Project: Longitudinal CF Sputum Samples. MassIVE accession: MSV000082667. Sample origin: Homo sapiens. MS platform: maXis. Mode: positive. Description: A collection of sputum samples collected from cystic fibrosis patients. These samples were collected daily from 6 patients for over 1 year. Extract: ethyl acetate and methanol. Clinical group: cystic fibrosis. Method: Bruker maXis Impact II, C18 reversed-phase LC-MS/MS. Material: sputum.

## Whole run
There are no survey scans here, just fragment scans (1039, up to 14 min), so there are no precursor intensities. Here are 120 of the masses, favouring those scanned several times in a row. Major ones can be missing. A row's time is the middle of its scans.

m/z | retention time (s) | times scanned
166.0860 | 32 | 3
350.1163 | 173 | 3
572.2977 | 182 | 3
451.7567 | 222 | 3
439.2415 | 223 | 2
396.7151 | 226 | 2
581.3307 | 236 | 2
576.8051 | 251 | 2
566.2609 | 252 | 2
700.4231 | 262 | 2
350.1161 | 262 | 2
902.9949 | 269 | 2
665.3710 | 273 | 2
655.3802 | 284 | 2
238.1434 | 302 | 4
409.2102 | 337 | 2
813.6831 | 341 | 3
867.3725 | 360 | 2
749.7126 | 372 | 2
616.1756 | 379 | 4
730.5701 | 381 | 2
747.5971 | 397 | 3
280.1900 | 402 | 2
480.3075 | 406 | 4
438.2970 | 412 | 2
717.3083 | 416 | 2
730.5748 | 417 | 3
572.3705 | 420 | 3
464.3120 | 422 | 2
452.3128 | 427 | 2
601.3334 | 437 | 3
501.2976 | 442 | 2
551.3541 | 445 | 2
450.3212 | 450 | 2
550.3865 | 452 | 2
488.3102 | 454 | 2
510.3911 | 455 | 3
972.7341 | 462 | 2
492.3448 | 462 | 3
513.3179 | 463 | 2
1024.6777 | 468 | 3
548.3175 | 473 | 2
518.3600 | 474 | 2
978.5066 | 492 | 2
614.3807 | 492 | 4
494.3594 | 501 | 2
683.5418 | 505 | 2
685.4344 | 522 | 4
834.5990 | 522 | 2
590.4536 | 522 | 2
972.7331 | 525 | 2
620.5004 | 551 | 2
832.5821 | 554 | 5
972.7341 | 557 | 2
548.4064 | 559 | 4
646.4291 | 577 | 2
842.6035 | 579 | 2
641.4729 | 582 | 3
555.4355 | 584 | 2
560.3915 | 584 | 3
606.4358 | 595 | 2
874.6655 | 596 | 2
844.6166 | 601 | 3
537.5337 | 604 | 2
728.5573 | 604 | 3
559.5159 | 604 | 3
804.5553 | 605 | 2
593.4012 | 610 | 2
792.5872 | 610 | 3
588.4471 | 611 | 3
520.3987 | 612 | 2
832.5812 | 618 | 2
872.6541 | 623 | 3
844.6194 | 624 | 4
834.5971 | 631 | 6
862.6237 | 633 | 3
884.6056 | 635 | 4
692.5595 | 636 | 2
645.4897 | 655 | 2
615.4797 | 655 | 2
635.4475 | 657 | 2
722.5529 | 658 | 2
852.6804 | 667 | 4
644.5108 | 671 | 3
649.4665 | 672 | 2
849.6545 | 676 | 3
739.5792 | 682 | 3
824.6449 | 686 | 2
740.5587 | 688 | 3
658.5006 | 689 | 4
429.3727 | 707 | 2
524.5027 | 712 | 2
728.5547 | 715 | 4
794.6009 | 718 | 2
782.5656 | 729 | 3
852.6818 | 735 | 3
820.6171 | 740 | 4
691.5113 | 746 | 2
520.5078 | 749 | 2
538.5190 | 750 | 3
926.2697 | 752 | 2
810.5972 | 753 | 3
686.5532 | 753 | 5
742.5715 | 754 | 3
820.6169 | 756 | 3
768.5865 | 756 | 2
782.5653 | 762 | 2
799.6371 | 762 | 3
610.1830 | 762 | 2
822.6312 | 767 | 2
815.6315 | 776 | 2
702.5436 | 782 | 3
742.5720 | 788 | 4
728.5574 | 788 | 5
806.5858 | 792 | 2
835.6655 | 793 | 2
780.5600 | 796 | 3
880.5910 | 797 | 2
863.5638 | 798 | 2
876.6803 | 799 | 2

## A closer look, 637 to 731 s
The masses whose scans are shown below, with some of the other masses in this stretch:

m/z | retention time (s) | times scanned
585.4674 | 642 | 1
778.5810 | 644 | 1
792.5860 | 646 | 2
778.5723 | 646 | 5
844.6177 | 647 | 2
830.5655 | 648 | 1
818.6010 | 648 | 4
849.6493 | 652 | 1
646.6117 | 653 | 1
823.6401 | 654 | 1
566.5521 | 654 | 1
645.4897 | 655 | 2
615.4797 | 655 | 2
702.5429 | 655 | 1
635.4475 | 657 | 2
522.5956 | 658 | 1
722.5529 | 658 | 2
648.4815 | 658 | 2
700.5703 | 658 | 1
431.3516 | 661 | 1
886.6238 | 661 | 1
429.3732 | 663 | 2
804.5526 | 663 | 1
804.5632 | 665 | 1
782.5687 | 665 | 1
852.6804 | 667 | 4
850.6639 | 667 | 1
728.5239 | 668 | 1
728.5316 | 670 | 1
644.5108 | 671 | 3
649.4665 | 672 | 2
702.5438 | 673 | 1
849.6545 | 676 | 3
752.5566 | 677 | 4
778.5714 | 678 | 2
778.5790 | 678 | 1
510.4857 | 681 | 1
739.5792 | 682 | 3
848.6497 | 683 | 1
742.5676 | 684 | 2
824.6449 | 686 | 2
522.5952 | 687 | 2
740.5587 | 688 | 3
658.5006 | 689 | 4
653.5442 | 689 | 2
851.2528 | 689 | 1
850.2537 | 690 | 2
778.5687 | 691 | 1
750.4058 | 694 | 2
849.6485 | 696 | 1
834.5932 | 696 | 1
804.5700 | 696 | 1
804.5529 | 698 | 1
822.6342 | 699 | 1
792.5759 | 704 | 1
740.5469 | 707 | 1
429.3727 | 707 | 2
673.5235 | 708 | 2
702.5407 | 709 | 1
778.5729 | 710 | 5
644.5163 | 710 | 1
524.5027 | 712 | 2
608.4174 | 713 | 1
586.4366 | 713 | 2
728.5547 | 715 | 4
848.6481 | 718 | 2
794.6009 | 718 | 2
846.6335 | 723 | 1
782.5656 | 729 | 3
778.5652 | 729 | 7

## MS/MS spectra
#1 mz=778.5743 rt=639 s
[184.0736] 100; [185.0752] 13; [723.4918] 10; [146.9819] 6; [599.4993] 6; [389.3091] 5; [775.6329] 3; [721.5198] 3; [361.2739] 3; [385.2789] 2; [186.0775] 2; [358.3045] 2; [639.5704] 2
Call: Likely formula C45H80NO7P ([M+H]+, ion C45H81NO7P+).
Peaks: 599.4993: C39H67O4+

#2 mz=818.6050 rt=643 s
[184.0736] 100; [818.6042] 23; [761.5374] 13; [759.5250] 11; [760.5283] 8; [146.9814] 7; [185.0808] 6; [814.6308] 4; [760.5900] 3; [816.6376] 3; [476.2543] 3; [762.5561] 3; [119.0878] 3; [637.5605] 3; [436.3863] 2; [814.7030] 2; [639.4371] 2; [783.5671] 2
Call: Likely the lipid PC O-40:7 (C48H84NO7P, [M+H]+).
Peaks: 185.0808: C9H13O4+; 759.5250: C45H76O7P+ loss of C3H9N; 760.5283: C44H75NO7P+ loss of C4H10; 818.6042: C48H85NO7P+ precursor

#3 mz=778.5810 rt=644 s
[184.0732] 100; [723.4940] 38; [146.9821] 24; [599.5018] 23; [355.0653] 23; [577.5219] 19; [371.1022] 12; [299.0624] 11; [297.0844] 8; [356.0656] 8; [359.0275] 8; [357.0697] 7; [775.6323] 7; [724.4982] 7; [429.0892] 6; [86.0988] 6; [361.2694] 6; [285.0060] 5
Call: Ion formula probably C45H81NO7P+. A better scan would help confirm this.
Peaks: 361.2694: C23H37O3+; 577.5219: C37H69O4+; 599.5018: C39H67O4+

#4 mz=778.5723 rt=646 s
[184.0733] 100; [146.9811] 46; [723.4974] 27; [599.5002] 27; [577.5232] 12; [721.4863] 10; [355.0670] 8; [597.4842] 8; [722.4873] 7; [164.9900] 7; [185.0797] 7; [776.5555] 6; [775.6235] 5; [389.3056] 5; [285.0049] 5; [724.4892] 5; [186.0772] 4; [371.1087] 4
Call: Ion formula probably C45H81NO7P+.
Peaks: 185.0797: C9H13O4+; 389.3056: C25H41O3+; 599.5002: C39H67O4+

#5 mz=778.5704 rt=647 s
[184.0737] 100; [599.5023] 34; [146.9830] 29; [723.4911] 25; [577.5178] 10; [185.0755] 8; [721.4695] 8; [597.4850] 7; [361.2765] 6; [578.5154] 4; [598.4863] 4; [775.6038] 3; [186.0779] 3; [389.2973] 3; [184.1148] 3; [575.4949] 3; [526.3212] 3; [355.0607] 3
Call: Likely formula C45H80NO7P ([M+H]+, ion C45H81NO7P+).
Peaks: 146.9830: C4H4O4P+; 577.5178: C37H69O4+; 599.5023: C39H67O4+

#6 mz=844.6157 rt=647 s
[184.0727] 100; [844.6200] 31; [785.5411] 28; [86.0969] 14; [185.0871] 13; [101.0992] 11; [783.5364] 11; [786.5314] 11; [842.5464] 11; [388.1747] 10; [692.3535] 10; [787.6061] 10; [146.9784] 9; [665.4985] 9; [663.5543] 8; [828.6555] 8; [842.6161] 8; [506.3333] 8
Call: Tentatively the lipid PC O-42:8 (C50H86NO7P, [M+H]+). A better scan would help confirm this.
Peaks: 86.0969: C5H12N+; 785.5411: C47H78O7P+ loss of C3H9N

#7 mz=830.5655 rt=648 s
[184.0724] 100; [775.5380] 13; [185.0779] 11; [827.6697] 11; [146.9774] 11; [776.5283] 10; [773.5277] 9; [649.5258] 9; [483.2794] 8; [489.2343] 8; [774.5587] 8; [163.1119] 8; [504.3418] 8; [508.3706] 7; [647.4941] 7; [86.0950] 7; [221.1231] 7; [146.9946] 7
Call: Ion formula probably C48H81NO8P+.
Peaks: 86.0950: C5H12N+; 163.1119: C11H15O+; 776.5283: C48H75NO5P+ loss of 3 H2O

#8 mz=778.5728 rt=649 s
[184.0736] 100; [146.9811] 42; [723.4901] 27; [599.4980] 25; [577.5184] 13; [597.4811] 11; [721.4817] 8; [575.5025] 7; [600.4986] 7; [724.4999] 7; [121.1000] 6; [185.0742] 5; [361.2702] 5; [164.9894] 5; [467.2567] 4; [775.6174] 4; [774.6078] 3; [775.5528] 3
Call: Ion formula probably C43H82NNaO7P+. Likely class: Glycerophospholipids. A better scan would help confirm this.
Peaks: 121.1000: C9H13+; 146.9811: C2H5NaO4P+

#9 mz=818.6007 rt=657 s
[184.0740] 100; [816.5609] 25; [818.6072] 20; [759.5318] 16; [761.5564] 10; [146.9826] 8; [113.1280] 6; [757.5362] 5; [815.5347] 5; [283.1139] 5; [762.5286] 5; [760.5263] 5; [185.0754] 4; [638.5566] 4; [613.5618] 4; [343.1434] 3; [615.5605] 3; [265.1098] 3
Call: Ion formula probably C48H85NO7P+.
Peaks: 146.9826: C4H4O4P+; 759.5318: C45H76O7P+ loss of C3H9N; 760.5263: C44H75NO7P+ loss of C4H10; 818.6072: C48H85NO7P+ precursor

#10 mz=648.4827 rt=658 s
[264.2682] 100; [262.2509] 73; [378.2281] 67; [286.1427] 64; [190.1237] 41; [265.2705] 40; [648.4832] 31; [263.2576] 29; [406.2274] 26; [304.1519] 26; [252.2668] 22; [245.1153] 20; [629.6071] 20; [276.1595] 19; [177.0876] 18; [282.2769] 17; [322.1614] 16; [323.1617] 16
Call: Tentative formulas, best first: C38H66NO7+, score 0.49. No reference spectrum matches.

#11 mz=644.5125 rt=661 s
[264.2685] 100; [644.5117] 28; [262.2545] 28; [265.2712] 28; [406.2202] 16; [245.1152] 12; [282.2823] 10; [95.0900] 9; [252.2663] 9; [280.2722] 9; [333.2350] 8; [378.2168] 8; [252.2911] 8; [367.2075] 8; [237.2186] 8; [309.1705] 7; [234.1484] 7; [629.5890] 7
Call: Tentatively the lipid HexCer 30:1;O2 (C36H69NO8, [M+H]+).
Peaks: 234.1484: C14H20NO2+; 237.2186: C16H29O+; 245.1152: C15H17O3+; 252.2663: C17H34N+; 262.2545: C18H32N+; 264.2685: C18H34N+; 309.1705: C17H25O5+; 644.5117: C36H70NO8+ precursor

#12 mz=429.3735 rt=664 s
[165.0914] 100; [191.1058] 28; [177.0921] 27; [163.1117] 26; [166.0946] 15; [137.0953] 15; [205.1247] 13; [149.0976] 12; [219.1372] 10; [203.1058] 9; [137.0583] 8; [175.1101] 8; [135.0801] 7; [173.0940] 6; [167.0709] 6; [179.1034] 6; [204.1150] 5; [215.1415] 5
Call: Ion formula probably C29H49O2+.
Peaks: 135.0801: C9H11O+; 137.0583: C8H9O2+; 137.0953: C9H13O+; 163.1117: C11H15O+; 165.0914: C10H13O2+; 173.0940: C12H13O+; 175.1101: C12H15O+; 177.0921: C11H13O2+; 191.1058: C12H15O2+; 203.1058: C13H15O2+; 215.1415: C15H19O+; 219.1372: C14H19O2+

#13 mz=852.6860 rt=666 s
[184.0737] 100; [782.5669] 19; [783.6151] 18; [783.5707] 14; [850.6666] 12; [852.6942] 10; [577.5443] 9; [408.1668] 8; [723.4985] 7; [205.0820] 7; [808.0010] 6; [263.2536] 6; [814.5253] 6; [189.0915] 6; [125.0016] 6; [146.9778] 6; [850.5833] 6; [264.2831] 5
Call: Tentatively the lipid PC O-42:4 (C50H94NO7P, [M+H]+).
Peaks: 189.0915: C12H13O2+

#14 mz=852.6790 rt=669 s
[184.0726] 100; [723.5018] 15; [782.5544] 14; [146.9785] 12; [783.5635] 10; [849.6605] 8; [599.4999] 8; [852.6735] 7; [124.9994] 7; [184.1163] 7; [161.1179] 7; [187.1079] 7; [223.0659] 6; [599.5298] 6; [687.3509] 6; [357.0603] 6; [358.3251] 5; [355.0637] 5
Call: Tentatively the lipid PC O-42:4 (C50H94NO7P, [M+H]+).
Peaks: 124.9994: C2H6O4P+; 161.1179: C8H17O3+; 599.4999: C39H67O4+; 852.6735: C50H95NO7P+ precursor

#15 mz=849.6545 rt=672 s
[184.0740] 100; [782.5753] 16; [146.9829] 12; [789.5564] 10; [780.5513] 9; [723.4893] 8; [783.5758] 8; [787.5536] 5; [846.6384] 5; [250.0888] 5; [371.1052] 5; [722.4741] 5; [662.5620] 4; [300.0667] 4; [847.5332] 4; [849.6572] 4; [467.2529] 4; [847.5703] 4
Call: Tentatively the lipid PC O-42:6 (C50H90NO7P, [M+H]+). The selected precursor is its M+1 isotope peak.

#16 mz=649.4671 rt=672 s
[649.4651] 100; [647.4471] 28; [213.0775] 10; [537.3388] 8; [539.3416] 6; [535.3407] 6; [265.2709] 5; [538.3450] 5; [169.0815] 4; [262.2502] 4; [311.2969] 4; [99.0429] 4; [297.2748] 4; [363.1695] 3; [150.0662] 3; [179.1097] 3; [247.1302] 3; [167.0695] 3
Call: Ion formula probably C36H66NaO8+. Another ion of the same compound would help confirm this.

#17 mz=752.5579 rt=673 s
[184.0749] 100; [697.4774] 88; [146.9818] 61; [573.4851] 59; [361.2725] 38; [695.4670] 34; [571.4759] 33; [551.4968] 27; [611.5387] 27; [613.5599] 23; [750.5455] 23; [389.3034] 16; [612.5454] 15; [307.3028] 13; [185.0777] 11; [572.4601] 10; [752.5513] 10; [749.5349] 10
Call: The ion is C43H79NO7P+. A better scan would help confirm this.
Peaks: 361.2725: C23H37O3+; 389.3034: C25H41O3+; 573.4851: C37H65O4+; 611.5387: C41H71O3+; 612.5454: C37H75NO3P+

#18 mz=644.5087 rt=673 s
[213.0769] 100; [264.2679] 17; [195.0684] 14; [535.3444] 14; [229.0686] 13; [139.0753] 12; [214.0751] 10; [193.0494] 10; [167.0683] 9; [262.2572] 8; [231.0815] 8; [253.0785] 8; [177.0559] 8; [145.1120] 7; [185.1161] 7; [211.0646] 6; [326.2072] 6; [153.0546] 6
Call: Tentatively the lipid HexCer 30:1;O2 (C36H69NO8, [M+H]+). A better scan would help confirm this.
Peaks: 139.0753: C8H11O2+; 153.0546: C8H9O3+; 167.0683: C9H11O3+; 185.1161: C10H17O3+; 193.0494: C10H9O4+; 213.0769: C10H13O5+; 229.0686: C10H13O6+; 264.2679: C18H34N+

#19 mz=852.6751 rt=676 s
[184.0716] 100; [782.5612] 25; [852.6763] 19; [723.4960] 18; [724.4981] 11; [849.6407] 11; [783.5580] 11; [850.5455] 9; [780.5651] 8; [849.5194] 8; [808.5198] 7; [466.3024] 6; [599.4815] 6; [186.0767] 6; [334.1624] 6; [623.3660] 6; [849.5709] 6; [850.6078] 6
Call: Ion formula probably C50H95NO7P+. A better scan would help confirm this.

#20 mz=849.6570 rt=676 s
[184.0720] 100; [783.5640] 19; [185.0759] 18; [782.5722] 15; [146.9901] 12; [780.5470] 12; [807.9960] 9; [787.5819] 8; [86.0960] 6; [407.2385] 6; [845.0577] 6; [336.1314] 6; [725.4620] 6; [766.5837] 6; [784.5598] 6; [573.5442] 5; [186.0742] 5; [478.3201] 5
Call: Tentatively the lipid PC O-42:6 (C50H90NO7P, [M+H]+). The selected precursor is its M+1 isotope peak.

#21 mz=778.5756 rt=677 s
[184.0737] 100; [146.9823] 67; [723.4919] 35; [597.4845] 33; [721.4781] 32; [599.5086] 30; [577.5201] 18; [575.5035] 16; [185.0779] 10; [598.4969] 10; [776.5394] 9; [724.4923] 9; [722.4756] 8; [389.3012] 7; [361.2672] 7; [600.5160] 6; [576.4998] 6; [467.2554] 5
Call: Ion formula probably C45H81NO7P+. A better scan would help confirm this.
Peaks: 146.9823: C4H4O4P+; 389.3012: C25H41O3+; 467.2554: C25H40O6P+; 575.5035: C37H67O4+; 576.4998: C36H66NO4+; 577.5201: C37H69O4+

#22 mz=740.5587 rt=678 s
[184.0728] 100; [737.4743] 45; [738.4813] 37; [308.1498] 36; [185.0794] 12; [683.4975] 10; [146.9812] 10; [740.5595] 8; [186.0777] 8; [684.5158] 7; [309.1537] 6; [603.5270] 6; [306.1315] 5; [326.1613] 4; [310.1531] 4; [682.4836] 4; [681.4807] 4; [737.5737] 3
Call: Likely formula C42H78NO7P ([M+H]+, ion C42H79NO7P+).

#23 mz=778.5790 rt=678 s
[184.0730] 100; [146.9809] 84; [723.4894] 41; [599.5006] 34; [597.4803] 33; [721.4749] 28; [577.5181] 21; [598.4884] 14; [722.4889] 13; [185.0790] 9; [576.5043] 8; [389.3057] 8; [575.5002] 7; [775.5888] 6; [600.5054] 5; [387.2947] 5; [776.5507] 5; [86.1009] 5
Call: Ion formula probably C45H81NO7P+. A better scan would help confirm this.
Peaks: 389.3057: C25H41O3+; 575.5002: C37H67O4+; 577.5181: C37H69O4+; 599.5006: C39H67O4+

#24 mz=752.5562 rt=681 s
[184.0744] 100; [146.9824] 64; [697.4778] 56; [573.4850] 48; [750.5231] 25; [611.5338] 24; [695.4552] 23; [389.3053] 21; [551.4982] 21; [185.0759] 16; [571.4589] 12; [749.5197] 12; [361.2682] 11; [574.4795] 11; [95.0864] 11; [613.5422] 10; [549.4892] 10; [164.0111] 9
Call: The ion is C43H79NO7P+. Likely class: Glycerophospholipids. A better scan would help confirm this.
Peaks: 95.0864: C7H11+; 146.9824: C4H4O4P+; 389.3053: C25H41O3+; 573.4850: C37H65O4+; 574.4795: C36H64NO4+

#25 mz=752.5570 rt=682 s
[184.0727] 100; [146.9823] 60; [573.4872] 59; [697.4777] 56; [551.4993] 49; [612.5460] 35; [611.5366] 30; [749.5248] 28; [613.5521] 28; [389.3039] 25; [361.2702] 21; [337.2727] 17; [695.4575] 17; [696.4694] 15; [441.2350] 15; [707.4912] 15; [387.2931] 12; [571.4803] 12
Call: Ion formula probably C43H79NO7P+.
Peaks: 146.9823: C4H4O4P+; 337.2727: C21H37O3+; 361.2702: C23H37O3+; 389.3039: C25H41O3+; 441.2350: C23H38O6P+; 551.4993: C35H67O4+; 573.4872: C37H65O4+; 611.5366: C41H71O3+; 612.5460: C37H75NO3P+; 613.5521: C41H73O3+

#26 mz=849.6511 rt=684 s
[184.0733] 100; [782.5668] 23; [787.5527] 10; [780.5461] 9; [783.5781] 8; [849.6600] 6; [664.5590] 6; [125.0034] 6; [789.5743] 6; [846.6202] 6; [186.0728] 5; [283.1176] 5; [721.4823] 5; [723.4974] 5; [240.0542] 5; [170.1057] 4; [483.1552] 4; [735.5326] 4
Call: Tentatively the lipid PC O-42:6 (C50H90NO7P, [M+H]+). The selected precursor is its M+1 isotope peak.

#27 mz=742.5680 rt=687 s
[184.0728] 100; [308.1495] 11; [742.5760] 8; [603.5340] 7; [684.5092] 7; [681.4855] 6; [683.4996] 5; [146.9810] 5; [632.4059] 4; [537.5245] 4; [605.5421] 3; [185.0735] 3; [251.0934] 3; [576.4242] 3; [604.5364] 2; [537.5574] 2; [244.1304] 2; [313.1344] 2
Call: Tentatively the lipid PC O-34:3 (C42H80NO7P, [M+H]+). A better scan would help confirm this.
Peaks: 603.5340: C39H71O4+; 683.4996: C39H72O7P+ loss of C3H9N; 742.5760: C42H81NO7P+ precursor

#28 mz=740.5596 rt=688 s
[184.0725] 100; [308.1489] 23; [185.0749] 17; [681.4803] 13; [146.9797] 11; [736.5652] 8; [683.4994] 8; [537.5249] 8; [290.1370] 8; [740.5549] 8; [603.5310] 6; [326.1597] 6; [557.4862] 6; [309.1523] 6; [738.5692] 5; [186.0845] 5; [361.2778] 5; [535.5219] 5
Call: Likely formula C42H78NO7P ([M+H]+, ion C42H79NO7P+).
Peaks: 535.5219: C39H67+; 537.5249: C35H69O3+; 603.5310: C39H71O4+; 681.4803: C39H70O7P+ loss of C3H9N; 683.4994: C39H72O7P+ loss of C3H7N; 740.5549: C42H79NO7P+ precursor

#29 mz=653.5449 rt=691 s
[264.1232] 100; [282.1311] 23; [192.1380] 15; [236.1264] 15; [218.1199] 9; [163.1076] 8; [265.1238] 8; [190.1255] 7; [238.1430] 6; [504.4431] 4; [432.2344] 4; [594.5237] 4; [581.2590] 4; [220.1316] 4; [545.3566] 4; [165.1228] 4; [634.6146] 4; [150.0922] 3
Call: Tentative formulas, best first: C38H73N2O6+, score 0.10. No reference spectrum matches.

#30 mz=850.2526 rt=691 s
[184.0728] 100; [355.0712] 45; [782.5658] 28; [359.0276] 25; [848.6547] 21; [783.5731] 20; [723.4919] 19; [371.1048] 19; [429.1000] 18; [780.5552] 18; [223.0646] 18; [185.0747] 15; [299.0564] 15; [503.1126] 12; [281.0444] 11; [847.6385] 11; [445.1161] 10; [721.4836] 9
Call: Likely siloxane background ion. A better scan would help confirm this.

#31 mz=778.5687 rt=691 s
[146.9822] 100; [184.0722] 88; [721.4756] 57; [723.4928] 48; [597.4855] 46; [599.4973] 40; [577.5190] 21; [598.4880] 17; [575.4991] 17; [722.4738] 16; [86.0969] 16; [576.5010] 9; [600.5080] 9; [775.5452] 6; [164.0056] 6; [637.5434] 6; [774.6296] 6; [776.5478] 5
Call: Ion formula probably C45H81NO7P+. A better scan would help confirm this.
Peaks: 86.0969: C5H12N+; 146.9822: C4H4O4P+; 575.4991: C37H67O4+; 577.5190: C37H69O4+

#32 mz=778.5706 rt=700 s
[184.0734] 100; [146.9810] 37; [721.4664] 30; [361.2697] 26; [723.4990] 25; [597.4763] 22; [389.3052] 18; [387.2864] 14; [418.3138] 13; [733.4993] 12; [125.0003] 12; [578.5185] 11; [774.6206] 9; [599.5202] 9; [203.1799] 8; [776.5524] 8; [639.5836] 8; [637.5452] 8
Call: Ion formula probably C45H81NO7P+.
Peaks: 125.0003: C2H6O4P+; 203.1799: C15H23+; 361.2697: C23H37O3+; 387.2864: C25H39O3+; 389.3052: C25H41O3+

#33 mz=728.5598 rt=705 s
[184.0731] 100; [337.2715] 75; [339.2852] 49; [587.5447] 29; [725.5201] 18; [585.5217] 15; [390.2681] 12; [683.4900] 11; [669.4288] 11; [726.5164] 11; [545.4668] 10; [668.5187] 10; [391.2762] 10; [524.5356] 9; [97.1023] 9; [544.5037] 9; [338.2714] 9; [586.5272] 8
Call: Ion formula probably C41H79NO7P+.
Peaks: 97.1023: C7H13+; 337.2715: C21H37O3+; 339.2852: C21H39O3+; 524.5356: C34H70NO2+; 585.5217: C39H69O3+; 586.5272: C35H73NO3P+

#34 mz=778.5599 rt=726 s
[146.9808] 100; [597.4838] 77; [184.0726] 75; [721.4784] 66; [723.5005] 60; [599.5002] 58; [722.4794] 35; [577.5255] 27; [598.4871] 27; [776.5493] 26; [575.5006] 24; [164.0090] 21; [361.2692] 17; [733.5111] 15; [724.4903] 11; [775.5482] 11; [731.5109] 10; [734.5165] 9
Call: Ion formula probably C41H81NO10P+. This spectrum alone may not be enough to confirm it.
Peaks: 164.0090: C4H7NO4P+; 575.5006: C37H67O4+; 577.5255: C34H74O4P+; 599.5002: C39H67O4+

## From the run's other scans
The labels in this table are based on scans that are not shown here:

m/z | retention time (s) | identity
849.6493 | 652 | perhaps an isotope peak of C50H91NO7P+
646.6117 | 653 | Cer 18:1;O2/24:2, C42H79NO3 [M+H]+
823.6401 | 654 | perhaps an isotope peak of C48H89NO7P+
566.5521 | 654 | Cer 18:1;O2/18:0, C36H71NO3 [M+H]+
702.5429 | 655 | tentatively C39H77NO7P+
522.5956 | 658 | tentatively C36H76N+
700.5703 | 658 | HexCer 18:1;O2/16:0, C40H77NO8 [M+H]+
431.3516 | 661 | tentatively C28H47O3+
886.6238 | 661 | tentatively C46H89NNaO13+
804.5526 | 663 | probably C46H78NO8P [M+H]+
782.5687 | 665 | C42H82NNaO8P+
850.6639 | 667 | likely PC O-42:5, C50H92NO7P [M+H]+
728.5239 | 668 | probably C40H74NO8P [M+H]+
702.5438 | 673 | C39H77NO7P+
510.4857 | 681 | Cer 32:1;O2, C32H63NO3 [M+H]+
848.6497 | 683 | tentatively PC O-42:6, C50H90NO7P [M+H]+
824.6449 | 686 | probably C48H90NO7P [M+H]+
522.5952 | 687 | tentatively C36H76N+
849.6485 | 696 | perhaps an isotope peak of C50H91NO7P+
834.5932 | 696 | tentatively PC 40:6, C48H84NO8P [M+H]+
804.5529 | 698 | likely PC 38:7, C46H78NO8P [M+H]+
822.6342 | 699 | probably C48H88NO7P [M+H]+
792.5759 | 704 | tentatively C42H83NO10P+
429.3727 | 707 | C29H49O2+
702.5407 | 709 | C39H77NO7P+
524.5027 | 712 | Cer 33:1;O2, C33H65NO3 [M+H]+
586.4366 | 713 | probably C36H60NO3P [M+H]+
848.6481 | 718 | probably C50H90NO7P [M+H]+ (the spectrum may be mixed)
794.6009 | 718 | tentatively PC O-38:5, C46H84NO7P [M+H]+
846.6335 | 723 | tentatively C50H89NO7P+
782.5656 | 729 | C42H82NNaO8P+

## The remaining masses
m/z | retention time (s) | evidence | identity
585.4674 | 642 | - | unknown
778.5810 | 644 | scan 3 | tentatively C45H81NO7P+
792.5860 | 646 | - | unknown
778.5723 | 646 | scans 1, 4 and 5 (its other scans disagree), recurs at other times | probably C45H80NO7P [M+H]+ (perhaps background, or a peak's tail)
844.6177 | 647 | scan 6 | tentatively PC O-42:8, C50H86NO7P [M+H]+
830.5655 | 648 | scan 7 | tentatively C48H81NO8P+
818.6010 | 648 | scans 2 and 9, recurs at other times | likely PC O-40:7, C48H84NO7P [M+H]+ (perhaps background, or a peak's tail)
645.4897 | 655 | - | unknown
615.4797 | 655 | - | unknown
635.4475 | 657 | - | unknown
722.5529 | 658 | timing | probably [M+Na]+ of the molecule that gives 700.5703 (HexCer 18:1;O2/16:0)
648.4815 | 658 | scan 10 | unknown
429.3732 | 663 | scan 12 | tentatively C29H49O2+
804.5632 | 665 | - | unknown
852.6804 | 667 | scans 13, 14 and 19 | tentatively PC O-42:4, C50H94NO7P [M+H]+
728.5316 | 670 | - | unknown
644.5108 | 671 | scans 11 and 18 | tentatively HexCer 30:1;O2, C36H69NO8 [M+H]+
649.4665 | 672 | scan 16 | tentatively C36H66NaO8+
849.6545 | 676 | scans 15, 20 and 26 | perhaps an isotope peak of C50H91NO7P+
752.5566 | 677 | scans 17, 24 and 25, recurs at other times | probably C43H79NO7P+ (perhaps background, or a peak's tail)
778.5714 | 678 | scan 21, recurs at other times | tentatively C45H81NO7P+ (perhaps background, or a peak's tail)
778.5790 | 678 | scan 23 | tentatively C45H81NO7P+
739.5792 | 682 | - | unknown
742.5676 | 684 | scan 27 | tentatively PC O-34:3, C42H80NO7P [M+H]+
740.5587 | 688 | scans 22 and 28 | probably C42H78NO7P [M+H]+
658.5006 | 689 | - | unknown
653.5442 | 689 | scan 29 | unknown
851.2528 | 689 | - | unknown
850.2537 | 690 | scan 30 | probably a siloxane background ion
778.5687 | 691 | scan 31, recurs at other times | tentatively C45H81NO7P+ (perhaps background, or a peak's tail)
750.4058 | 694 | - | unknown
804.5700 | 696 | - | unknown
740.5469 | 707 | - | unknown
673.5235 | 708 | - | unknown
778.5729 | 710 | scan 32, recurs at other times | tentatively C45H81NO7P+ (perhaps background, or a peak's tail)
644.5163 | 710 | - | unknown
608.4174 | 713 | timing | probably [M+Na]+ of the molecule that gives 586.4366 (C36H60NO3P)
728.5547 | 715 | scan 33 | tentatively C41H79NO7P+
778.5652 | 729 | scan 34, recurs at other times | tentatively C41H81NO10P+ (perhaps background, or a peak's tail)

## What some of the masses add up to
- At 658 s, 2 masses probably come from one molecule, HexCer 18:1;O2/16:0 (C40H77NO8): 700.5703 [M+H]+ and 722.5529 [M+Na]+.
- At 713 s, 2 masses probably come from one molecule, C36H60NO3P: 586.4366 [M+H]+ and 608.4174 [M+Na]+.